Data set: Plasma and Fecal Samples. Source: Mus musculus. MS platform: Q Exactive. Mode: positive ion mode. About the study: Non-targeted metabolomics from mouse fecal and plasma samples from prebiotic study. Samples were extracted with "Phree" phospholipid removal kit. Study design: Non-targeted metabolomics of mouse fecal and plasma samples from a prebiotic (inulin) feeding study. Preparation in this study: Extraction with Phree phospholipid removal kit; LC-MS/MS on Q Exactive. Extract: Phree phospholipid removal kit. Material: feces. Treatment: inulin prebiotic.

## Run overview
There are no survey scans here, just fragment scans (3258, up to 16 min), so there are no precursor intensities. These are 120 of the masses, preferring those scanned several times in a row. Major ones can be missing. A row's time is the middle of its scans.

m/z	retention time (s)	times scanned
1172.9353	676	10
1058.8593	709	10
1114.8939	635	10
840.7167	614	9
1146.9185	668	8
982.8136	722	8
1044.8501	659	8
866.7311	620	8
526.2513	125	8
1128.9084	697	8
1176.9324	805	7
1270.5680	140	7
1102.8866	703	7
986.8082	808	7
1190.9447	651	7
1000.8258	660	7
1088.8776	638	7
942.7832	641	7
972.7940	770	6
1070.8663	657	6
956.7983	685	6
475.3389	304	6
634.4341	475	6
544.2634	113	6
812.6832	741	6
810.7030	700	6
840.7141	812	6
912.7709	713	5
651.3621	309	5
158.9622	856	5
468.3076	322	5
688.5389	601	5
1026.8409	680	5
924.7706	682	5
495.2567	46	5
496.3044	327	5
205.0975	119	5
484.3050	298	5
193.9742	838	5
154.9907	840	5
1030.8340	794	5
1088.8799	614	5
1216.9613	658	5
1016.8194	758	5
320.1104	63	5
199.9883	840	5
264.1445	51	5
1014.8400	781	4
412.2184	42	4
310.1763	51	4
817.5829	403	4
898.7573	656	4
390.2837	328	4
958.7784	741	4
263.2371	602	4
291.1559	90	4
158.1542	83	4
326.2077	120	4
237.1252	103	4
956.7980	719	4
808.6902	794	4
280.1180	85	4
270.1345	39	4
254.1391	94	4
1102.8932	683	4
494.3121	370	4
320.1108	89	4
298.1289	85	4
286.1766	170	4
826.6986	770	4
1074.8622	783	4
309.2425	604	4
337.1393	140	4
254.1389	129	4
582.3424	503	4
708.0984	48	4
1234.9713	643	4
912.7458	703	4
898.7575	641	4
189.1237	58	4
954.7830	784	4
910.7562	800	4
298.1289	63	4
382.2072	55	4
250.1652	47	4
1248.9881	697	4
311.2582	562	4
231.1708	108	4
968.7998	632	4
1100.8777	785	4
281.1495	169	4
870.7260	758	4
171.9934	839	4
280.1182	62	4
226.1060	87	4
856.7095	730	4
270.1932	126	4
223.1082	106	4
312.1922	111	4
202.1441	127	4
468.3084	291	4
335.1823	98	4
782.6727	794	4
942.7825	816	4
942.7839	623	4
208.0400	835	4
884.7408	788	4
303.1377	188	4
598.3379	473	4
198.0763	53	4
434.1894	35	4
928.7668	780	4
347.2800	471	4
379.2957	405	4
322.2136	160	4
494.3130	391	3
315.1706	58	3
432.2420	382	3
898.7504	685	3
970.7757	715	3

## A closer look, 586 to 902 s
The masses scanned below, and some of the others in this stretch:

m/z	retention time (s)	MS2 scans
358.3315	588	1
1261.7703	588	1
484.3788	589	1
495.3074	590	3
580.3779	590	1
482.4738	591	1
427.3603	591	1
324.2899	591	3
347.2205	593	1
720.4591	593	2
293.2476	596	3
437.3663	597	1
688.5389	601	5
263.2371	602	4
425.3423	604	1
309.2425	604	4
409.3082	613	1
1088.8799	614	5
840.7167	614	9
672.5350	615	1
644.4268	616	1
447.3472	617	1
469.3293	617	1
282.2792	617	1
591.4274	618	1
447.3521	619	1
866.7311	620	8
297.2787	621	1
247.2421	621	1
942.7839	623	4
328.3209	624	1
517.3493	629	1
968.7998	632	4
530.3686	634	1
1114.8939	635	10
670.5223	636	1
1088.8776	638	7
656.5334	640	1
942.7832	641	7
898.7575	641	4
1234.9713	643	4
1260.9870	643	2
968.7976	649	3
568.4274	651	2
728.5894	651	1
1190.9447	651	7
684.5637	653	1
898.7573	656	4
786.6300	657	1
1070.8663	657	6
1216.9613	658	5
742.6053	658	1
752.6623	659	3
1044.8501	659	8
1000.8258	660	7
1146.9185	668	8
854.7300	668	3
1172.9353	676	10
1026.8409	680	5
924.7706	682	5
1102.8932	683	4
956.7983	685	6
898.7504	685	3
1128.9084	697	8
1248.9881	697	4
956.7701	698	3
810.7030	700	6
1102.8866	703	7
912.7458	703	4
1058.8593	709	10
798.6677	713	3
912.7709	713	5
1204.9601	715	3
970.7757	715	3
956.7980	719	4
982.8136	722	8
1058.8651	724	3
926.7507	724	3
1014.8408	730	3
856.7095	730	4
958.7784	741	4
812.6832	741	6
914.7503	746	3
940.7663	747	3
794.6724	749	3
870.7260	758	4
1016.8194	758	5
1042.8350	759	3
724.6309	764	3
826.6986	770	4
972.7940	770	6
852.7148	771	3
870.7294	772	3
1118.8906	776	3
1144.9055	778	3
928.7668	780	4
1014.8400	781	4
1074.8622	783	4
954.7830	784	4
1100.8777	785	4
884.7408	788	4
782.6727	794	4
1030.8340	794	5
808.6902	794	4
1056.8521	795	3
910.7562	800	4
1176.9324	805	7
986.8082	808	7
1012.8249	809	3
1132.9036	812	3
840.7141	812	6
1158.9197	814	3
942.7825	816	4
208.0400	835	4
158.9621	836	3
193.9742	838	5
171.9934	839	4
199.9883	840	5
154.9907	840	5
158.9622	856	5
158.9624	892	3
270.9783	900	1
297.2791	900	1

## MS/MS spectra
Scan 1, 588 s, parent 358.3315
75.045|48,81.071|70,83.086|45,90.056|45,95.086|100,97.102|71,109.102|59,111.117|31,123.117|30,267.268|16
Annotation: The ion is C21H44NO3+.
Assigned peaks:
75.045 = C3H7O2+
81.071 = C6H9+
83.086 = C6H11+
95.086 = C7H11+
97.102 = C7H13+
109.102 = C8H13+
111.117 = C8H15+
123.117 = C9H15+
267.268 = C18H35O+ loss of C3H9NO2

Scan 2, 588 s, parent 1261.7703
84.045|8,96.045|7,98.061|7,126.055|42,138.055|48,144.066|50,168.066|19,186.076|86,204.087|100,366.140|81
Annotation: Fragments with one fitting formula: 144.066 C6H10NO3+, 138.055 C7H8NO2+, 126.055 C6H8NO2+, 98.061 C5H8NO+, 96.045 C5H6NO+, 84.045 C4H6NO+. No formula scored well. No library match.

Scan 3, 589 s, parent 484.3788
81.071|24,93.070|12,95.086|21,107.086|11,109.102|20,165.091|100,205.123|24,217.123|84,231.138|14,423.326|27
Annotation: Ion formula probably C31H50NO3+.
Assigned peaks:
81.071 = C6H9+
93.070 = C7H9+
95.086 = C7H11+
107.086 = C8H11+
109.102 = C8H13+
165.091 = C10H13O2+
205.123 = C13H17O2+
217.123 = C14H17O2+
231.138 = C15H19O2+
423.326 = C29H43O2+ loss of C2H7NO

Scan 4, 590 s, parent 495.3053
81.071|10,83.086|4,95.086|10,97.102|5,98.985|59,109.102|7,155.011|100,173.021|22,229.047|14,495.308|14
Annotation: Fragments with one fitting formula: 109.102 C8H13+, 97.102 C7H13+, 95.086 C7H11+, 81.071 C6H9+. No formula scored well. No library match.

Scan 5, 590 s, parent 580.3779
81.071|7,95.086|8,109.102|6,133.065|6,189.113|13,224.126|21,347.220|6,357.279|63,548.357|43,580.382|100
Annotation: Fragments with one fitting formula: 109.102 C8H13+, 95.086 C7H11+, 81.071 C6H9+. No formula scored well. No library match.

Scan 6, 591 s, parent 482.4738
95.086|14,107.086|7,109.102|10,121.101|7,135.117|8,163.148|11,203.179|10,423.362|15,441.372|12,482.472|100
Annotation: Fragments with one fitting formula: 163.148 C12H19+, 135.117 C10H15+, 121.101 C9H13+, 109.102 C8H13+, 107.086 C8H11+, 95.086 C7H11+. No formula scored well. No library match.

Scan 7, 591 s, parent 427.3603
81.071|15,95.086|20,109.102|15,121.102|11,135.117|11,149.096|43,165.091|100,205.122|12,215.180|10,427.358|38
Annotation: The ion is C29H47O2+.
Assigned peaks:
81.071 = C6H9+
95.086 = C7H11+
109.102 = C8H13+
121.102 = C9H13+
135.117 = C10H15+
149.096 = C10H13O+
165.091 = C10H13O2+
205.122 = C13H17O2+
215.180 = C16H23+
427.358 = C29H47O2+ precursor

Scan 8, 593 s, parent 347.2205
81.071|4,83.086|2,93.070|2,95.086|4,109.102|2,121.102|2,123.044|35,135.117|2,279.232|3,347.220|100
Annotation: Ion formula probably C19H32NaO4+. A better scan would help confirm this.
Possible structures for C19H32O4 [M+Na]+ (probability):
Protolichesterinic acid, C=C1C(=O)OC(CCCCCCCCCCCCC)C1C(=O)O: 13%
other: 87%
Assigned peaks:
81.071 = C6H9+
83.086 = C6H11+
93.070 = C7H9+
95.086 = C7H11+
109.102 = C8H13+
121.102 = C9H13+
123.044 = C7H7O2+
135.117 = C10H15+
279.232 = C18H31O2+ loss of CHNaO2
347.220 = C19H32NaO4+ precursor

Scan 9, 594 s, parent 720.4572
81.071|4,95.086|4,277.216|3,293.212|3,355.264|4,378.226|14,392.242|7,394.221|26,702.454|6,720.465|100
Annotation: Fragments with one fitting formula: 95.086 C7H11+, 81.071 C6H9+. No formula scored well. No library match.

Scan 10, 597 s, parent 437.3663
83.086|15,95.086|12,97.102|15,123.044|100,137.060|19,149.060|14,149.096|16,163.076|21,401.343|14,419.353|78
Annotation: Fragments with one fitting formula: 149.096 C10H13O+, 123.044 C7H7O2+, 97.102 C7H13+, 95.086 C7H11+, 83.086 C6H11+. No formula scored well. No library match.

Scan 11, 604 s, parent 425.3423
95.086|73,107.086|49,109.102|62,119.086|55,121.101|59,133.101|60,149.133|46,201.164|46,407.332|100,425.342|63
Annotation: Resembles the [M+H]+ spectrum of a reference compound (CC(=CCCC(C)C1CCC2(C)C3=CCC4C(C)(C)C(=O)CCC4(C)C3CCC12C)C(=O)O, m/z 455.3520); the precursor differs by -CH2O. So [M+H]+ of C29H44O2. Treat the relationship as a lead only.
Assigned peaks:
95.086 = C7H11+
107.086 = C8H11+
109.102 = C8H13+
119.086 = C9H11+
121.101 = C9H13+
133.101 = C10H13+
149.133 = C11H17+
201.164 = C15H21+
407.332 = C29H43O+ loss of H2O
425.342 = C29H45O2+ precursor

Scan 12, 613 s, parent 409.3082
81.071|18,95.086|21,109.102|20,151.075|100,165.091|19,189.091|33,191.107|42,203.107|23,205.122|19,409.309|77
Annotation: The ion is C28H41O2+.
Possible structures for C28H42O3 [M+H-H2O]+ (probability):
13'-Hydroxy-gamma-tocotrienol, CC(=CCCC(C)=CCCC(C)=CCCC1(C)CCc2cc(O)c(C)c(C)c2O1)CO: 12%
other: 88%
Assigned peaks:
81.071 = C6H9+
95.086 = C7H11+
109.102 = C8H13+
151.075 = C9H11O2+
165.091 = C10H13O2+
189.091 = C12H13O2+
191.107 = C12H15O2+
203.107 = C13H15O2+
205.122 = C13H17O2+
409.309 = C28H41O2+ precursor

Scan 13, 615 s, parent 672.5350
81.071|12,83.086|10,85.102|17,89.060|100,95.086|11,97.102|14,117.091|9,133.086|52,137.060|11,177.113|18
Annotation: Fragments with one fitting formula: 133.086 C6H13O3+, 117.091 C6H13O2+, 97.102 C7H13+, 95.086 C7H11+, 89.060 C4H9O2+, 85.102 C6H13+, 83.086 C6H11+, 81.071 C6H9+. No formula scored well. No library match.

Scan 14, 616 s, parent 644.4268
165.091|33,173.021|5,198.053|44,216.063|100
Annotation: Formula candidates: C32H64NNaO8P+ 0.25; C34H63NO8P+ 0.09. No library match.

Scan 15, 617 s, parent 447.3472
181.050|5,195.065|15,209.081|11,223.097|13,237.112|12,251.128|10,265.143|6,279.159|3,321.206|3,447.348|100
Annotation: Ion formula probably C28H47O4+. A better scan would help confirm this.
Assigned peaks:
181.050 = C9H9O4+
195.065 = C10H11O4+
209.081 = C11H13O4+
223.097 = C12H15O4+
237.112 = C13H17O4+
251.128 = C14H19O4+
265.143 = C15H21O4+
279.159 = C16H23O4+
321.206 = C19H29O4+
447.348 = C28H47O4+ precursor

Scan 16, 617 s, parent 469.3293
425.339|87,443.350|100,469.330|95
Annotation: Ion formula probably C25H45N2O6+. A better scan would help confirm this.

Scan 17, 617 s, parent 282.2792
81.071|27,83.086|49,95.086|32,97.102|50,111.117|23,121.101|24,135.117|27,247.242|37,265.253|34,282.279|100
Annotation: Tentatively the lipid FA 18:1 amide (C18H35NO, [M+H]+).
Assigned peaks:
81.071 = C6H9+
83.086 = C6H11+
95.086 = C7H11+
97.102 = C7H13+
111.117 = C8H15+
121.101 = C9H13+
135.117 = C10H15+
247.242 = C18H31+ loss of H2O + NH3
265.253 = C18H33O+ loss of NH3
282.279 = C18H36NO+ precursor

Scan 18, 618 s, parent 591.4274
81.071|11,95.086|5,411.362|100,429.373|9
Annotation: Tentatively CCC(CCC(C)C1CCC2C3C(=O)C=C4CC(OC5OC(CO)C(O)C(O)C5O)CCC4(C)C3CCC12C)C(C)C or a related isomer (C35H58O7, [M+H]+).
Assigned peaks:
81.071 = C6H9+
95.086 = C7H11+
411.362 = C29H47O+
429.373 = C29H49O2+

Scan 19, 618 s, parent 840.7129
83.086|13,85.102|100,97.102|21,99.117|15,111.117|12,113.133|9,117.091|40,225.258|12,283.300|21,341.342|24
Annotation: Ion C46H98NO11+, likely [M+NH4]+ of C46H94O11; structure open.
Possible structures for C46H94O11 [M+NH4]+ (probability):
CCCCCCCCCCCCCCCCOCC(C)OCC(C)OCC(C)OCC(C)OCC(C)OCC(C)OCC(C)OCC(C)OCC(C)OCC(C)O (in silico): 20%
other: 80%
Assigned peaks:
83.086 = C6H11+
85.102 = C6H13+
97.102 = C7H13+
99.117 = C7H15+
111.117 = C8H15+
113.133 = C8H17+
117.091 = C6H13O2+
225.258 = C16H33+
283.300 = C19H39O+
341.342 = C22H45O2+

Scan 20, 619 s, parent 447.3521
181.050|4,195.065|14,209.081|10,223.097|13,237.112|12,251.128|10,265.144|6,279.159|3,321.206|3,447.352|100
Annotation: Formula candidates: C25H51O4S+ 0.11. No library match.

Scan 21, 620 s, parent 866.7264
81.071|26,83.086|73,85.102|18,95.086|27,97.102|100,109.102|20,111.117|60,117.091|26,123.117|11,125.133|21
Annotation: Fragments with one fitting formula: 125.133 C9H17+, 123.117 C9H15+, 117.091 C6H13O2+, 111.117 C8H15+, 109.102 C8H13+, 97.102 C7H13+, 95.086 C7H11+, 85.102 C6H13+, 83.086 C6H11+, 81.071 C6H9+. No formula scored well. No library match.

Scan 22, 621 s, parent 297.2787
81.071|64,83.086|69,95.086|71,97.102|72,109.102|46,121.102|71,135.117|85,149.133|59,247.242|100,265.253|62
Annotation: Ion C19H37O2+, likely [M+H]+ of C19H36O2; structure open.
Assigned peaks:
81.071 = C6H9+
83.086 = C6H11+
95.086 = C7H11+
97.102 = C7H13+
109.102 = C8H13+
121.102 = C9H13+
135.117 = C10H15+
149.133 = C11H17+
247.242 = C18H31+
265.253 = C18H33O+ loss of CH4O

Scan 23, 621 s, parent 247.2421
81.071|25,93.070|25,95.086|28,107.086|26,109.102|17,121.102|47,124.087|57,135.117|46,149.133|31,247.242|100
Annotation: The ion is C18H31+.
Assigned peaks:
81.071 = C6H9+
93.070 = C7H9+
95.086 = C7H11+
107.086 = C8H11+
109.102 = C8H13+
121.102 = C9H13+
135.117 = C10H15+
149.133 = C11H17+ loss of C7H14
247.242 = C18H31+ precursor

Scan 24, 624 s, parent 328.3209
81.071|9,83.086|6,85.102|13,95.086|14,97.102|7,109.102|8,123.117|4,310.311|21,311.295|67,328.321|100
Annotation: [M+H]+ of C20H41NO2; probably NAE 18:0, CCCCCCCCCCCCCCCCCC(=O)NCCO or a near isomer.
Assigned peaks:
81.071 = C6H9+
83.086 = C6H11+
85.102 = C6H13+
95.086 = C7H11+
97.102 = C7H13+
109.102 = C8H13+
123.117 = C9H15+
310.311 = C20H40NO+ loss of H2O
311.295 = C20H39O2+ loss of NH3
328.321 = C20H42NO2+ precursor

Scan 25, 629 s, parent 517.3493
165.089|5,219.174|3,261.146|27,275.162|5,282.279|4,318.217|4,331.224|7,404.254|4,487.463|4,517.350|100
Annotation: Ion formula probably C29H50NaO6+. Another ion of the same compound would help confirm this.
Assigned peaks:
165.089 = C8H14NaO2+
219.174 = C15H23O+
261.146 = C14H22NaO3+
275.162 = C15H24NaO3+
331.224 = C19H32NaO3+
404.254 = C22H37NaO5+•
517.350 = C29H50NaO6+ precursor

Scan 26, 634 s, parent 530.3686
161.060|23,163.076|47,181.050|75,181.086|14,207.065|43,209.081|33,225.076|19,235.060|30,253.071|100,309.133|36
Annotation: Ion C28H52NO8+, likely [M+NH4]+ of C28H48O8; structure open.
Assigned peaks:
161.060 = C10H9O2+
163.076 = C10H11O2+
181.050 = C9H9O4+
181.086 = C10H13O3+
207.065 = C11H11O4+
209.081 = C11H13O4+
225.076 = C11H13O5+
235.060 = C12H11O5+
253.071 = C12H13O6+

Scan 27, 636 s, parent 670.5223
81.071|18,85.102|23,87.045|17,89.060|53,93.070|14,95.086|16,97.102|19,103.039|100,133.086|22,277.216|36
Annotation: Fragments with one fitting formula: 133.086 C6H13O3+, 103.039 C4H7O3+, 97.102 C7H13+, 95.086 C7H11+, 93.070 C7H9+, 89.060 C4H9O2+, 87.045 C4H7O2+, 85.102 C6H13+, 81.071 C6H9+. No formula scored well. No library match.

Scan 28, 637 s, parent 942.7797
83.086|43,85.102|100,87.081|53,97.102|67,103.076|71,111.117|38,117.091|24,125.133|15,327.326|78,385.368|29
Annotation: Ion formula probably C51H108NO13+.
Assigned peaks:
83.086 = C6H11+
85.102 = C6H13+
87.081 = C5H11O+
97.102 = C7H13+
103.076 = C5H11O2+
111.117 = C8H15+
117.091 = C6H13O2+
125.133 = C9H17+
327.326 = C21H43O2+
385.368 = C24H49O3+

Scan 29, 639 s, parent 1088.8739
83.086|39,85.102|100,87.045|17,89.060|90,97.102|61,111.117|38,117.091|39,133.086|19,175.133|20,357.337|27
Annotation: Fragments with one fitting formula: 133.086 C6H13O3+, 117.091 C6H13O2+, 111.117 C8H15+, 97.102 C7H13+, 89.060 C4H9O2+, 87.045 C4H7O2+, 85.102 C6H13+, 83.086 C6H11+. No formula scored well. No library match.

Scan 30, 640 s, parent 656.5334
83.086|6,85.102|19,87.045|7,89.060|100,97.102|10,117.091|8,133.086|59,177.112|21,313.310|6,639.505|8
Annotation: Tentatively CCCCCCCCCCCCCCCCOCCOCCOCCOCCOCCOCCOCCOCCOCCO or a related isomer (C34H70O10, [M+NH4]+). Class: Organooxygen compounds.
Assigned peaks:
83.086 = C6H11+
85.102 = C6H13+
87.045 = C4H7O2+
97.102 = C7H13+
117.091 = C6H13O2+
313.310 = C20H41O2+
639.505 = C34H71O10+ loss of NH3

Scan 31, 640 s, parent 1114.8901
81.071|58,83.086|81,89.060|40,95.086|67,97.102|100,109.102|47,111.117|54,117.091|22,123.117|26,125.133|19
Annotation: Fragments with one fitting formula: 125.133 C9H17+, 123.117 C9H15+, 117.091 C6H13O2+, 111.117 C8H15+, 109.102 C8H13+, 97.102 C7H13+, 95.086 C7H11+, 89.060 C4H9O2+, 83.086 C6H11+, 81.071 C6H9+. No formula scored well. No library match.

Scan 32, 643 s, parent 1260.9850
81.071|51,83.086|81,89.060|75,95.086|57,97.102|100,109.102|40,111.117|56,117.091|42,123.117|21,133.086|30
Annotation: Fragments with one fitting formula: 133.086 C6H13O3+, 123.117 C9H15+, 117.091 C6H13O2+, 111.117 C8H15+, 109.102 C8H13+, 97.102 C7H13+, 95.086 C7H11+, 89.060 C4H9O2+, 83.086 C6H11+, 81.071 C6H9+. No formula scored well. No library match.

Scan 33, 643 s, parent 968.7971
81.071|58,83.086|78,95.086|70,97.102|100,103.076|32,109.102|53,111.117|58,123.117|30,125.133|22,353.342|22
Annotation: Fragments with one fitting formula: 125.133 C9H17+, 123.117 C9H15+, 111.117 C8H15+, 109.102 C8H13+, 103.076 C5H11O2+, 97.102 C7H13+, 95.086 C7H11+, 83.086 C6H11+, 81.071 C6H9+. No formula scored well. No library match.

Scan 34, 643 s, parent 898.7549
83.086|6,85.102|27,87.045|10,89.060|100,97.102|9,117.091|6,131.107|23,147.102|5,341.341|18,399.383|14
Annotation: Ion formula probably C49H104NO12+.
Assigned peaks:
83.086 = C6H11+
85.102 = C6H13+
87.045 = C4H7O2+
97.102 = C7H13+
117.091 = C6H13O2+
131.107 = C7H15O2+
147.102 = C7H15O3+
341.341 = C22H45O2+
399.383 = C25H51O3+

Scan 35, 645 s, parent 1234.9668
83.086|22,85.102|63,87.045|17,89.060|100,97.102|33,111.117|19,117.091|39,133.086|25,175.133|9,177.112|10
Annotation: Fragments with one fitting formula: 133.086 C6H13O3+, 117.091 C6H13O2+, 111.117 C8H15+, 97.102 C7H13+, 89.060 C4H9O2+, 87.045 C4H7O2+, 85.102 C6H13+, 83.086 C6H11+. No formula scored well. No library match.

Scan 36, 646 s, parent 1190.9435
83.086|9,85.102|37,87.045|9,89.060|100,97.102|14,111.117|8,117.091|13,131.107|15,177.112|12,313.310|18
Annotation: Fragments with one fitting formula: 131.107 C7H15O2+, 117.091 C6H13O2+, 111.117 C8H15+, 97.102 C7H13+, 89.060 C4H9O2+, 87.045 C4H7O2+, 85.102 C6H13+, 83.086 C6H11+. No formula scored well. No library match.

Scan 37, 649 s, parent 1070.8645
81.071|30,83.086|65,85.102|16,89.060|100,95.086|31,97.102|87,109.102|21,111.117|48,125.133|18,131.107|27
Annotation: Fragments with one fitting formula: 131.107 C7H15O2+, 125.133 C9H17+, 111.117 C8H15+, 109.102 C8H13+, 97.102 C7H13+, 95.086 C7H11+, 89.060 C4H9O2+, 85.102 C6H13+, 83.086 C6H11+, 81.071 C6H9+. No formula scored well. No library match.

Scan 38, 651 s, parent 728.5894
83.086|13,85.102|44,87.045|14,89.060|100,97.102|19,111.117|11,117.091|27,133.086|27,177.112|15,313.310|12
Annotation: Tentatively CCCCCCCCCCCCCCCCCCOCCOCCOCCOCCOCCOCCOCCOCCOCCOCCO or a related isomer (C38H78O11, [M+NH4]+). Class: Organooxygen compounds.
Assigned peaks:
83.086 = C6H11+
85.102 = C6H13+
87.045 = C4H7O2+
97.102 = C7H13+
111.117 = C8H15+
117.091 = C6H13O2+
313.310 = C20H41O2+

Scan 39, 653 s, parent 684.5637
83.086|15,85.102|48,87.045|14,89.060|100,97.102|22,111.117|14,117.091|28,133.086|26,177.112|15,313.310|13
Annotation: Ion C36H78NO10+, likely [M+NH4]+ of C36H74O10; structure open. Class: Organooxygen compounds.
Assigned peaks:
83.086 = C6H11+
85.102 = C6H13+
87.045 = C4H7O2+
97.102 = C7H13+
111.117 = C8H15+
117.091 = C6H13O2+
313.310 = C20H41O2+

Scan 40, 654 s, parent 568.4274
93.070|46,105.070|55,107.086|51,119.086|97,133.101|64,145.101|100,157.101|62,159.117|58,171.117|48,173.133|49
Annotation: Fragments with one fitting formula: 173.133 C13H17+, 171.117 C13H15+, 159.117 C12H15+, 157.101 C12H13+, 145.101 C11H13+, 133.101 C10H13+, 119.086 C9H11+, 107.086 C8H11+, 105.070 C8H9+, 93.070 C7H9+. Formula candidates: C38H54N3O+ 0.19. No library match.

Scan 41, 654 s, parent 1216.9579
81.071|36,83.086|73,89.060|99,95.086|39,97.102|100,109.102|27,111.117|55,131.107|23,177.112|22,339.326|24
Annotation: Fragments with one fitting formula: 131.107 C7H15O2+, 111.117 C8H15+, 109.102 C8H13+, 97.102 C7H13+, 95.086 C7H11+, 89.060 C4H9O2+, 83.086 C6H11+, 81.071 C6H9+. No formula scored well. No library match.

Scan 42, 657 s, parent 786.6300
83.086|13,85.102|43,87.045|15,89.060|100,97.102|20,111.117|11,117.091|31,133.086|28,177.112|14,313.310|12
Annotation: Tentatively CCCCCCCCCCCCCCOCC(C)OCC(C)OCC(C)OCC(C)OCC(C)OCCOCCOCCOCCOCCOCCO or a related isomer (C41H84O12, [M+NH4]+). Class: Organooxygen compounds.
Possible structures for C41H84O12 [M+NH4]+ (probability):
CCCCCCCCCCCCCCOCC(C)OCC(C)OCC(C)OCC(C)OCC(C)OCCOCCOCCOCCOCCOCCO: 12%
other: 88%
Assigned peaks:
83.086 = C6H11+
85.102 = C6H13+
87.045 = C4H7O2+
97.102 = C7H13+
111.117 = C8H15+
117.091 = C6H13O2+
313.310 = C20H41O2+

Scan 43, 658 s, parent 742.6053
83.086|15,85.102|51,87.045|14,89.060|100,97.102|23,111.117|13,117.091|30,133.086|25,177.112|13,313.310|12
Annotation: Ion C39H84NO11+, likely [M+NH4]+ of C39H80O11; structure open. Class: Organooxygen compounds.
Assigned peaks:
83.086 = C6H11+
85.102 = C6H13+
87.045 = C4H7O2+
97.102 = C7H13+
111.117 = C8H15+
117.091 = C6H13O2+
313.310 = C20H41O2+

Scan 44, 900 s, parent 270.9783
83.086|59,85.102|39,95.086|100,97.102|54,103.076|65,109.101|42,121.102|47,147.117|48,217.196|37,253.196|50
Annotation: No formula scored well. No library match.

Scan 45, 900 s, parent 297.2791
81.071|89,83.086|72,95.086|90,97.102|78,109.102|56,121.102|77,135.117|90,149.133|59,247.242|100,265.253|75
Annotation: Ion C19H37O2+, likely [M+H]+ of C19H36O2; structure open. Class: Fatty Acyls.
Assigned peaks:
81.071 = C6H9+
83.086 = C6H11+
95.086 = C7H11+
97.102 = C7H13+
109.102 = C8H13+
121.102 = C9H13+
135.117 = C10H15+
149.133 = C11H17+
247.242 = C18H31+
265.253 = C18H33O+ loss of CH4O

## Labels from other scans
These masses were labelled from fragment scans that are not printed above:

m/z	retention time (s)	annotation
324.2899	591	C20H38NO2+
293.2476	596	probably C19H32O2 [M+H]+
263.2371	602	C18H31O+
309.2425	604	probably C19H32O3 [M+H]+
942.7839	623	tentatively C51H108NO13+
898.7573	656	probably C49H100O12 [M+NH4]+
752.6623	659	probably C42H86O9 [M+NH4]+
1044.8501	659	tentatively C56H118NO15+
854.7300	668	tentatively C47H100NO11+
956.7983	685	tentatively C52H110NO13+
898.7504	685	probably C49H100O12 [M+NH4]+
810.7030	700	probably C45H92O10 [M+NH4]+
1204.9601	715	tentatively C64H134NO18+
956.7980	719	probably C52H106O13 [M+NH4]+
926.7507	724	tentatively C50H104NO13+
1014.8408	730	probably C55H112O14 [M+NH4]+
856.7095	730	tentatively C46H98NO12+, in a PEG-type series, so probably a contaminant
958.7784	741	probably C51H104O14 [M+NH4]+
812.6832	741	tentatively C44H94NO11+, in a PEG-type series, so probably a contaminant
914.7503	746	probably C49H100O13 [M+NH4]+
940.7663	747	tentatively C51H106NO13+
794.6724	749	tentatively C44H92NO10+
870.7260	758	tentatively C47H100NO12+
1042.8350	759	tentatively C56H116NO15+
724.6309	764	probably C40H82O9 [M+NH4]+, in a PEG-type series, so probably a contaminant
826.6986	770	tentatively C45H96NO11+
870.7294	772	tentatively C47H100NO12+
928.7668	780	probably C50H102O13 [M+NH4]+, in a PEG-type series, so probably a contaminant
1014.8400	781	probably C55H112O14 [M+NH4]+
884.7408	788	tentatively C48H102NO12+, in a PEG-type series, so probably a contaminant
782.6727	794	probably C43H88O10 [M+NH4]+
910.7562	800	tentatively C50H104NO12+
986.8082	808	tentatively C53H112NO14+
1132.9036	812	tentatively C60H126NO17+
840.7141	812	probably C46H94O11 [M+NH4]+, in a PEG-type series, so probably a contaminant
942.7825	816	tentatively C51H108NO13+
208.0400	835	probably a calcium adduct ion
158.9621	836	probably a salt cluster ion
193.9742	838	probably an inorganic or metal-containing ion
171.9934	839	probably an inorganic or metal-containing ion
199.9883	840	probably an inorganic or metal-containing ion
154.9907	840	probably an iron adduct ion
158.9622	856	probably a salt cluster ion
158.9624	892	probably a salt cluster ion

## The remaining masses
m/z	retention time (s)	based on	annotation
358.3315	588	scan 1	C21H44NO3+
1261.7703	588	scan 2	unknown
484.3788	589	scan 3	tentatively C31H50NO3+
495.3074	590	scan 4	unknown
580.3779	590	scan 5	unknown
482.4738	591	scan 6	unknown
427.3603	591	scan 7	C29H47O2+
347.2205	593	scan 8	tentatively C19H32NaO4+
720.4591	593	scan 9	unknown
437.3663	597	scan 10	unknown
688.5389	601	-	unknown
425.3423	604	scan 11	probably C29H44O2 [M+H]+
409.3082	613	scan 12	C28H41O2+
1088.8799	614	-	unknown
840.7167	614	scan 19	probably C46H94O11 [M+NH4]+
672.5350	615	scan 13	unknown
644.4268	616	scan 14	unknown
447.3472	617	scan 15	tentatively C28H47O4+
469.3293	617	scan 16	tentatively C25H45N2O6+
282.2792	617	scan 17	tentatively FA 18:1 amide, C18H35NO [M+H]+, usually a lab contaminant
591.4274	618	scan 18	tentatively CCC(CCC(C)C1CCC2C3C(=O)C=C4CC(OC5OC(CO)C(O)C(O)C5O)CCC4(C)C3CCC12C)C(C)C or an isomer, C35H58O7 [M+H]+
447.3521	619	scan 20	unknown
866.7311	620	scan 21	unknown
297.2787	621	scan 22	probably C19H36O2 [M+H]+
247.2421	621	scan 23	C18H31+
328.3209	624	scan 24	likely NAE 18:0 or an isomer, C20H41NO2 [M+H]+
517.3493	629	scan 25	tentatively C29H50NaO6+
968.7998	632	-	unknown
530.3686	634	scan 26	probably C28H48O8 [M+NH4]+
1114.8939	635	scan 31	unknown
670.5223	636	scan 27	unknown
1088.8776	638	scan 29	unknown
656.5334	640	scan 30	tentatively CCCCCCCCCCCCCCCCOCCOCCOCCOCCOCCOCCOCCOCCOCCO or an isomer, C34H70O10 [M+NH4]+, usually a lab contaminant
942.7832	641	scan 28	tentatively C51H108NO13+
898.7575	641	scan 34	tentatively C49H104NO12+
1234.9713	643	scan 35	unknown
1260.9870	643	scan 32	unknown
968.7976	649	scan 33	unknown
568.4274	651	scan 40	unknown
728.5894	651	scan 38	tentatively CCCCCCCCCCCCCCCCCCOCCOCCOCCOCCOCCOCCOCCOCCOCCOCCO or an isomer, C38H78O11 [M+NH4]+, usually a lab contaminant
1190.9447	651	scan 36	unknown
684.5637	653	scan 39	probably C36H74O10 [M+NH4]+
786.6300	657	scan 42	tentatively CCCCCCCCCCCCCCOCC(C)OCC(C)OCC(C)OCC(C)OCC(C)OCCOCCOCCOCCOCCOCCO or an isomer, C41H84O12 [M+NH4]+, usually a lab contaminant
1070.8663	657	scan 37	unknown
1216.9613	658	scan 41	unknown
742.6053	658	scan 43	probably C39H80O11 [M+NH4]+
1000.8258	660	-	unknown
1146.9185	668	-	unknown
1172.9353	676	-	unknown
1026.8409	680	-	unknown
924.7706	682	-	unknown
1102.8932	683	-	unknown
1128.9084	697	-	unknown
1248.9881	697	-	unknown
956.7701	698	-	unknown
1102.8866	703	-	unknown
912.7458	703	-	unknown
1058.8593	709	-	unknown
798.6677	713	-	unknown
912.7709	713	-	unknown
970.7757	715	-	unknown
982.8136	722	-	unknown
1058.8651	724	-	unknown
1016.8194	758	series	likely a PEG-type polymer or detergent, in a series with steps of C2H4O
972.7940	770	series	likely a PEG-type polymer or detergent, in a series with steps of C2H4O
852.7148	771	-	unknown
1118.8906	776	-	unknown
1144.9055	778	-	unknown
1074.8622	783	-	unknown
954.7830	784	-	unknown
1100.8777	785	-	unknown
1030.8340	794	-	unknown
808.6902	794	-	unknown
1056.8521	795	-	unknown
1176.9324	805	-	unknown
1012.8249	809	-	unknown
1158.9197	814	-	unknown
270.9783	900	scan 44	unknown
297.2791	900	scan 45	probably C19H36O2 [M+H]+